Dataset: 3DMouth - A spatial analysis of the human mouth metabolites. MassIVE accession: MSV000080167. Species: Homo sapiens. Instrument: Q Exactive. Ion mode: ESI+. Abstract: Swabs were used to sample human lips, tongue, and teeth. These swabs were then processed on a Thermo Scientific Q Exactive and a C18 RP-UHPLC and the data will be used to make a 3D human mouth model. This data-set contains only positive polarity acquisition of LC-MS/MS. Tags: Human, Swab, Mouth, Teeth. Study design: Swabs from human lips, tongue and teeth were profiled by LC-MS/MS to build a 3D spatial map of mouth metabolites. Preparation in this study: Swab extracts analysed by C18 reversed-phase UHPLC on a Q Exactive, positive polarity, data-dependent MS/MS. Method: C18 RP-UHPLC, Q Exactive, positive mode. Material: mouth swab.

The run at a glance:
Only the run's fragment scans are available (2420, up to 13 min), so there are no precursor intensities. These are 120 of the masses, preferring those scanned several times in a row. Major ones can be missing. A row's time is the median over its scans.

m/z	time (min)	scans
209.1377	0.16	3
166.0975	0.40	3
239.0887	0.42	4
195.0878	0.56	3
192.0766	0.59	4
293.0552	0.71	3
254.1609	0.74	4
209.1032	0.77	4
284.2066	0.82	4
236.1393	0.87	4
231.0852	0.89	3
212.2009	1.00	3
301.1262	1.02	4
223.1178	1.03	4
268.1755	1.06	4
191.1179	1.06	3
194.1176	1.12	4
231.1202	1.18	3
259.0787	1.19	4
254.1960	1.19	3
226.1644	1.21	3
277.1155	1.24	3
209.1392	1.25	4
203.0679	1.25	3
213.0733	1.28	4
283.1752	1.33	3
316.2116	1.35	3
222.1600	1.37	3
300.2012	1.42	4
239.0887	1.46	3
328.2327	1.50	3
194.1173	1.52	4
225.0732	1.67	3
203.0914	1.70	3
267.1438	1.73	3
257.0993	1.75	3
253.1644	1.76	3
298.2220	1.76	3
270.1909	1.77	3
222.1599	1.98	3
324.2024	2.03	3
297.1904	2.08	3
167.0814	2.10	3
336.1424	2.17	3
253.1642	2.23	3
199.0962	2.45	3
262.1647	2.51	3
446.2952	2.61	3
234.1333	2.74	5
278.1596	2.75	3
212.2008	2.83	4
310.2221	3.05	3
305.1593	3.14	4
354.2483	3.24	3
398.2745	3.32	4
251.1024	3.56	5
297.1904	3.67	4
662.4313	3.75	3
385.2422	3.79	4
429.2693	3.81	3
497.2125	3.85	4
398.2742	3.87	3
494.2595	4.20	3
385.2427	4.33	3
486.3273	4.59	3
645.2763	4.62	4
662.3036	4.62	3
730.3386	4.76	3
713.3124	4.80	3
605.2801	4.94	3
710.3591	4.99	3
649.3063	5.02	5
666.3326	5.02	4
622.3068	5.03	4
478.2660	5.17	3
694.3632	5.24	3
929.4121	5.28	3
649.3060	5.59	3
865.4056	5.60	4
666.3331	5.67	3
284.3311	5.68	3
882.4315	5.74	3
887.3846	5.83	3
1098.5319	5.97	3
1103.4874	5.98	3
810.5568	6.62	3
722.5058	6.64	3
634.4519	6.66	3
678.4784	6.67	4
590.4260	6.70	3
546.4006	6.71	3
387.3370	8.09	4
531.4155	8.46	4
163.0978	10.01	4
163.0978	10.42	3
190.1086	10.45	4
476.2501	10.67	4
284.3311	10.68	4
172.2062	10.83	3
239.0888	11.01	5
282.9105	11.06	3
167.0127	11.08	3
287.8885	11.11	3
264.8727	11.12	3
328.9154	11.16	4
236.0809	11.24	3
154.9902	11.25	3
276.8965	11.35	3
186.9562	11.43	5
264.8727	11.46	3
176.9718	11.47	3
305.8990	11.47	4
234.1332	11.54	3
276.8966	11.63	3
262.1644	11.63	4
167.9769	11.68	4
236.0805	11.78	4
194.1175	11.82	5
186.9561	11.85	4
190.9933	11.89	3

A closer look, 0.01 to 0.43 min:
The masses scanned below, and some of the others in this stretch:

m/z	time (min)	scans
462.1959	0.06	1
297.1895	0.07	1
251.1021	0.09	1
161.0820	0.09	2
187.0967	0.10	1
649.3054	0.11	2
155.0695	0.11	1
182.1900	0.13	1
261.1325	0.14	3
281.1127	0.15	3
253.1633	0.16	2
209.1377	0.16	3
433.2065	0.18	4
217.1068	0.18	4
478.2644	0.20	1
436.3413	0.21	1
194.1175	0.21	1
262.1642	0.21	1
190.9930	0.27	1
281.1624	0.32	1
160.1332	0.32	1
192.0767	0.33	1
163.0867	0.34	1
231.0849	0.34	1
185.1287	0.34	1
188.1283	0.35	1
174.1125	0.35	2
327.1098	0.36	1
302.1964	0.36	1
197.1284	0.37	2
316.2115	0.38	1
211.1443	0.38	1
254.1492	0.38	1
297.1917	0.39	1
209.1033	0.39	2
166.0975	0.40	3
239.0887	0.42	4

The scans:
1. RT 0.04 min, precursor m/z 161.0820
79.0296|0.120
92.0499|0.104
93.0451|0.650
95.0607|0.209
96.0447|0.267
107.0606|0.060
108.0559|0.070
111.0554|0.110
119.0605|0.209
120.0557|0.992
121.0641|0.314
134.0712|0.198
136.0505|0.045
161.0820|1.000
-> Ion formula C8H9N4+; adduct and structure open. Confidence 1.00.
Assigned peaks: 79.0296 C4H3N2+ | 92.0499 C6H6N+ | 93.0451 C5H5N2+ | 95.0607 C5H7N2+ | 107.0606 C6H7N2+ | 108.0559 C5H6N3+ | 119.0605 C7H7N2+ | 120.0557 C6H6N3+ | 134.0712 C7H8N3+ | 161.0820 C8H9N4+ precursor

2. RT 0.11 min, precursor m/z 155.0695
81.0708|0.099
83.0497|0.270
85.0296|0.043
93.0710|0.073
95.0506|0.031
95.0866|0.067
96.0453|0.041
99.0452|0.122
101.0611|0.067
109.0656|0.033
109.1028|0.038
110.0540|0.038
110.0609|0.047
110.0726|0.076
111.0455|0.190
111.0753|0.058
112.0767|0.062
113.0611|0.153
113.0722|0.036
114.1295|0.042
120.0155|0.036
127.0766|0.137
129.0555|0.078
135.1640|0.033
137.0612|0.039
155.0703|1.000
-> Ion formula C8H11O3+; adduct and structure open. May be an in-source fragment. Confidence 0.91.
Assigned peaks: 81.0708 C6H9+ | 83.0497 C5H7O+ | 85.0296 C4H5O2+ | 93.0710 C7H9+ | 95.0506 C6H7O+ | 99.0452 C5H7O2+ | 101.0611 C5H9O2+ | 109.0656 C7H9O+ | 111.0455 C6H7O2+ | 113.0611 C6H9O2+ | 127.0766 C7H11O2+ | 129.0555 C6H9O3+ | 137.0612 C8H9O2+

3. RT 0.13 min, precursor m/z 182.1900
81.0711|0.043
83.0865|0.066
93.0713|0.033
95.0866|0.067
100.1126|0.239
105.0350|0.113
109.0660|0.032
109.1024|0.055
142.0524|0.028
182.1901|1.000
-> Ion formula C12H24N+; adduct and structure open. Confidence 1.00. Class: Organonitrogen compounds.
Assigned peaks: 81.0711 C6H9+ | 83.0865 C6H11+ | 93.0713 C7H9+ | 95.0866 C7H11+ | 100.1126 C6H14N+ | 109.1024 C8H13+ | 182.1901 C12H24N+ precursor

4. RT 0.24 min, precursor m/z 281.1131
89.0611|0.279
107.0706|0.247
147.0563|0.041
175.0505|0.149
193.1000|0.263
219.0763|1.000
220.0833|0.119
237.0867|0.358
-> Tentative composition C13H17N2O5+. A better scan would help confirm this. Confidence 0.65.
Ranked candidates for C13H18N2O6 [M+H-H2O]+: Cc1ccc(NC(=O)OCCO)cc1NC(=O)OCCO: 18% | not listed: 82%
Assigned peaks: 89.0611 C4H9O2+ | 107.0706 C4H11O3+ | 147.0563 C8H7N2O+ | 175.0505 C9H7N2O2+ | 193.1000 C10H13N2O2+ | 219.0763 C11H11N2O3+ | 237.0867 C11H13N2O4+

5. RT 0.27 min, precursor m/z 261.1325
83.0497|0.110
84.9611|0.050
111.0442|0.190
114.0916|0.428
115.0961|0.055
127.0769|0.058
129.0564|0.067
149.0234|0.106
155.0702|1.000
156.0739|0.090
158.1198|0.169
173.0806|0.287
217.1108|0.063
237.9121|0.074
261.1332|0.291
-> Probably not a sample metabolite as such: magnesium adduct ion, MgC12H19N3O2+. Confidence 0.65.

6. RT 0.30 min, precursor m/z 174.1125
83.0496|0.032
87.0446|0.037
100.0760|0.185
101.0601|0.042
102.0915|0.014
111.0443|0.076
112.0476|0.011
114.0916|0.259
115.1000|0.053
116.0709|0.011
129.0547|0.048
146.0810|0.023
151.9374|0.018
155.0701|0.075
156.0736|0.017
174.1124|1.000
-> Ion C8H16NO3+, likely [M+H]+ of C8H15NO3; structure open. Confidence 0.73.
Assigned peaks: 83.0496 C5H7O+ | 87.0446 C4H7O2+ | 100.0760 C5H10NO+ | 101.0601 C5H9O2+ | 102.0915 C5H12NO+ | 111.0443 C6H7O2+ | 114.0916 C6H12NO+ | 116.0709 C5H10NO2+ | 129.0547 C6H9O3+ | 146.0810 C6H12NO3+ | 174.1124 C8H16NO3+ precursor

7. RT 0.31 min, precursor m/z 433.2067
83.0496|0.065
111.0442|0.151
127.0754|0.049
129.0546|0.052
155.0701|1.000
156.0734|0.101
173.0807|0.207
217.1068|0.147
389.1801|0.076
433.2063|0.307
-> Tentatively 1,4,7,14,17,20-hexaoxacyclohexacosane-8,13,21,26-tetrone, O=C1CCCCC(=O)OCCOCCOC(=O)CCCCC(=O)OCCOCCO1 (C20H32O10, [M+H]+). Confidence 0.67. Class: Carboxylic acids and derivatives.
Ranked candidates for C20H32O10 [M+H]+: 1,4,7,14,17,20-hexaoxacyclohexacosane-8,13,21,26-tetrone, O=C1CCCCC(=O)OCCOCCOC(=O)CCCCC(=O)OCCOCCO1: 67% | not listed: 33%
Assigned peaks: 83.0496 C5H7O+ | 111.0442 C6H7O2+ | 127.0754 C7H11O2+ | 129.0546 C6H9O3+ | 217.1068 C10H17O5+ | 389.1801 C18H29O9+ | 433.2063 C20H33O10+ precursor

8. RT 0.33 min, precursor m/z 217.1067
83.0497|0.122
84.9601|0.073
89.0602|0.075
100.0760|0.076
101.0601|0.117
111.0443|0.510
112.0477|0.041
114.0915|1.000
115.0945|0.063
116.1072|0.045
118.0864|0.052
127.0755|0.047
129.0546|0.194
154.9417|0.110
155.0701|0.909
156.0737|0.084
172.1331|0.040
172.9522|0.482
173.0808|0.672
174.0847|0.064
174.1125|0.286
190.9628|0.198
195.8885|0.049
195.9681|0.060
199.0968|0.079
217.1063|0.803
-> Tentative composition C10H17O5+. Confidence 0.53.
Assigned peaks: 83.0497 C5H7O+ | 89.0602 C4H9O2+ | 101.0601 C5H9O2+ | 111.0443 C6H7O2+ | 127.0755 C7H11O2+ | 129.0546 C6H9O3+ | 199.0968 C10H15O4+ | 217.1063 C10H17O5+ precursor

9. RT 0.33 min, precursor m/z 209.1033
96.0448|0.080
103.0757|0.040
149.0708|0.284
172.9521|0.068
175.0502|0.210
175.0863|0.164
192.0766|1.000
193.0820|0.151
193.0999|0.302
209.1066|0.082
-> Ion C9H13N4O2+, likely [M+H]+ of C9H12N4O2; structure open. Confidence 0.70.
Ranked candidates for C9H12N4O2 [M+H]+: [3-(carbamoylamino)-4-methylphenyl]urea, Cc1ccc(NC(N)=O)cc1NC(N)=O: 41% | [3-(carbamoylamino)-2-methylphenyl]urea, Cc1c(NC(N)=O)cccc1NC(N)=O: 3% | not listed: 56%
Assigned peaks: 96.0448 C5H6NO+ | 103.0757 C5H11O2+ | 149.0708 C8H9N2O+ | 192.0766 C9H10N3O2+ | 209.1066 C9H13N4O2+ precursor

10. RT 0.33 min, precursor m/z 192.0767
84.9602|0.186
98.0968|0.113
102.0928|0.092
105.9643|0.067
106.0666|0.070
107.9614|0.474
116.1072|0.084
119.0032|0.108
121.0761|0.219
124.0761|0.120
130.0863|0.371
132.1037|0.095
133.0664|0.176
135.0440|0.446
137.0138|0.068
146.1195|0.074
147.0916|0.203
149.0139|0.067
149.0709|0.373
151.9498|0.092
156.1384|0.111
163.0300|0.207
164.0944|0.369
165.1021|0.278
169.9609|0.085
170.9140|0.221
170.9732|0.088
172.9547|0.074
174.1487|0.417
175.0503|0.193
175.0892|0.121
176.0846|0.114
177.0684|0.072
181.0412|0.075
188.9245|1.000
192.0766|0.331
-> Appears at about the same time as scan 9, and together they fit one molecule, C9H12N4O2, as [M+H]+ there and [M+H-NH3]+ here. The ion is then C9H10N3O2+.

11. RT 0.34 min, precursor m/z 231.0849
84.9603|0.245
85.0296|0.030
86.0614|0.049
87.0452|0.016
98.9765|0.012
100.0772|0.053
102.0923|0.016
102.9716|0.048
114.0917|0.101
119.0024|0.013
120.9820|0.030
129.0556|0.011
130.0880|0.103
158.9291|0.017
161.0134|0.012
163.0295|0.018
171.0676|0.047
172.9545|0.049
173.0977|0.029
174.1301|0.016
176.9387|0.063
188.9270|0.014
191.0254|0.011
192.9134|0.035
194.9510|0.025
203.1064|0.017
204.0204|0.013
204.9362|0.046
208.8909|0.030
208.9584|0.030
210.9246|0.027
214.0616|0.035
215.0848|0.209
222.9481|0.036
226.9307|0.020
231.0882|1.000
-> Elutes with scan 9, and together they fit one molecule, C9H12N4O2, as [M+H]+ there and [M+Na]+ here. Going by this scan only: Low-mass fragments fit 87.0452 C4H7O2+, 86.0614 C4H8NO+, 85.0296 C4H5O2+.

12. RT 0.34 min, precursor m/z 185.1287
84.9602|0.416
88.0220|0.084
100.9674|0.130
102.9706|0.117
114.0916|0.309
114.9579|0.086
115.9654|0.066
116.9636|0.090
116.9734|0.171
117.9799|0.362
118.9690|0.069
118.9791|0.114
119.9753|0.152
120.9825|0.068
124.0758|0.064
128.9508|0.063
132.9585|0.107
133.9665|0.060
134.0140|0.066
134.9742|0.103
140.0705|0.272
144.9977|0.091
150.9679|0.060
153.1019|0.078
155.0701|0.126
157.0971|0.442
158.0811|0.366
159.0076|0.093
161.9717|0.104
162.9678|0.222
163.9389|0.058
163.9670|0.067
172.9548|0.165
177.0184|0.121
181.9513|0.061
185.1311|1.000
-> Tentative composition C9H17N2O2+. A better scan would help confirm this. Some main peaks are unassigned, so the spectrum may be mixed.

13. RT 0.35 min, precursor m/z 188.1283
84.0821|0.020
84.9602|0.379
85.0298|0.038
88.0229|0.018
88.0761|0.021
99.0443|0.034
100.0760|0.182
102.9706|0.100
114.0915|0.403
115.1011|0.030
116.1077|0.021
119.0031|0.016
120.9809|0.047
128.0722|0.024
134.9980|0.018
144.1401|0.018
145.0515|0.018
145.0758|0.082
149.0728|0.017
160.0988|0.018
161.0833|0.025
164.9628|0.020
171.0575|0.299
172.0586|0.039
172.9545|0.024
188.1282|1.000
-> Tentative composition C9H18NO3+.

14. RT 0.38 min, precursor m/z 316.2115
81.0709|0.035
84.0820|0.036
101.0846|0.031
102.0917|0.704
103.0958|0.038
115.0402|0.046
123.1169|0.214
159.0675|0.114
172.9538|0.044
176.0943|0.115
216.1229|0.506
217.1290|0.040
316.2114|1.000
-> Tentatively COC(=O)CCC(=O)OCCN1C(C)(C)CC(O)CC1(C)C (C16H29NO5, [M+H]+). Confidence 0.61. Class: Fatty Acyls.
Ranked candidates for C16H29NO5 [M+H]+: COC(=O)CCC(=O)OCCN1C(C)(C)CC(O)CC1(C)C: 61% | C=C(CC(=O)OC)OOCCN1C(C)(C)CC(O)CC1(C)C: 7% | COC(=O)CCC(=O)OCCN1C(C)(C)CCC(O)C1(C)C: 5% | not listed: 27%
Assigned peaks: 81.0709 C6H9+ | 84.0820 C5H10N+ | 102.0917 C5H12NO+ | 115.0402 C5H7O3+ | 123.1169 C9H15+ | 159.0675 C7H11O4+ | 176.0943 C7H14NO4+ | 216.1229 C10H18NO4+ | 316.2114 C16H30NO5+ precursor

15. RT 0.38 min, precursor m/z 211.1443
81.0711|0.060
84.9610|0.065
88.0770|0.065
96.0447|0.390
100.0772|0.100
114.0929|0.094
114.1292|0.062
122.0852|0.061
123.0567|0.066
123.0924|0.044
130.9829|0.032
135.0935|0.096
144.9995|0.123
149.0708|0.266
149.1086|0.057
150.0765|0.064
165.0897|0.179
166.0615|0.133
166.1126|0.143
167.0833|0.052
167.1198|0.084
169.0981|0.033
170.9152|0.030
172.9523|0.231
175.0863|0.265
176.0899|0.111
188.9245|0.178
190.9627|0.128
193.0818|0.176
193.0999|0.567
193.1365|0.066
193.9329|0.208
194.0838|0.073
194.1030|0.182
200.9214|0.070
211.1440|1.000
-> Ion formula C11H19N2O2+; adduct and structure open. A better scan would help confirm this. Some main peaks are unassigned, so the spectrum may be mixed.

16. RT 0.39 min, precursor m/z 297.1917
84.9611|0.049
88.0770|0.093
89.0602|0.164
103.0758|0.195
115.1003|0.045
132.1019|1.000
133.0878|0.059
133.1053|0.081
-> Tentative composition C13H29O7+. Some main peaks are unassigned, so the spectrum may be mixed.

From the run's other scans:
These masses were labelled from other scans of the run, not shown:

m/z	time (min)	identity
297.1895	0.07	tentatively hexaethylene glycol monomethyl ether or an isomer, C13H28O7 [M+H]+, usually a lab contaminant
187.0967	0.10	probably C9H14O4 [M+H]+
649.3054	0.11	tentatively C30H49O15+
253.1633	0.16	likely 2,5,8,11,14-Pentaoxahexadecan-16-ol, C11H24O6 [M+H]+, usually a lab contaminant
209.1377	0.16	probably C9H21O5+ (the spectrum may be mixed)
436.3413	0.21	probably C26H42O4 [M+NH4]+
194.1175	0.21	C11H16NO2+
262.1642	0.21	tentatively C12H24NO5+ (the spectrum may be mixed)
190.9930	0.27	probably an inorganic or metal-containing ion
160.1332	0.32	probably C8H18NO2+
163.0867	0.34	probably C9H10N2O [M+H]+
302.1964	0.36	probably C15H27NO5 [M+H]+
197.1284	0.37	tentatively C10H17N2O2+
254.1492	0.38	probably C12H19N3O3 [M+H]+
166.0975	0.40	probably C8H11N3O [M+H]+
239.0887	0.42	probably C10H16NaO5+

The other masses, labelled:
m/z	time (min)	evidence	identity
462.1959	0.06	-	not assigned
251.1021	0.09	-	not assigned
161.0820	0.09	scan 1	C8H9N4+
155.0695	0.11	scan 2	C8H11O3+
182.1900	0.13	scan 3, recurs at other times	C12H24N+ (perhaps background, or a peak's tail)
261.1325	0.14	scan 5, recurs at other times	probably a magnesium adduct ion (perhaps background, or a peak's tail)
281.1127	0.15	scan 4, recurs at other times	tentatively C13H17N2O5+ (perhaps background, or a peak's tail)
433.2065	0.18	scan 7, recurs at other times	tentatively 1,4,7,14,17,20-hexaoxacyclohexacosane-8,13,21,26-tetrone, C20H32O10 [M+H]+, usually a lab contaminant (perhaps background, or a peak's tail)
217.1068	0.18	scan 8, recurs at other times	tentatively C10H17O5+ (perhaps background, or a peak's tail)
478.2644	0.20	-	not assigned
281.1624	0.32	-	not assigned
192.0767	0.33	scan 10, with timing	probably [M+H-NH3]+ of the molecule that gives 209.1033 (C9H12N4O2)
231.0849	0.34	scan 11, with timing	probably [M+Na]+ of the molecule that gives 209.1033 (C9H12N4O2)
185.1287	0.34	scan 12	tentatively C9H17N2O2+ (the spectrum may be mixed)
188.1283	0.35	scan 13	tentatively C9H18NO3+
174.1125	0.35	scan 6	probably C8H15NO3 [M+H]+
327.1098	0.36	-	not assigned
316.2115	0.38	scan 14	tentatively COC(=O)CCC(=O)OCCN1C(C)(C)CC(O)CC1(C)C, C16H29NO5 [M+H]+, usually a lab contaminant
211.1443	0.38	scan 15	probably C11H19N2O2+ (the spectrum may be mixed)
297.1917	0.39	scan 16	tentatively C13H29O7+ (the spectrum may be mixed)
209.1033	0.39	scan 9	probably C9H12N4O2 [M+H]+

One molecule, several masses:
- At 0.39 min, 3 masses probably come from one molecule, C9H12N4O2: 209.1033 [M+H]+, 231.0849 [M+Na]+ and 192.0767 [M+H-NH3]+.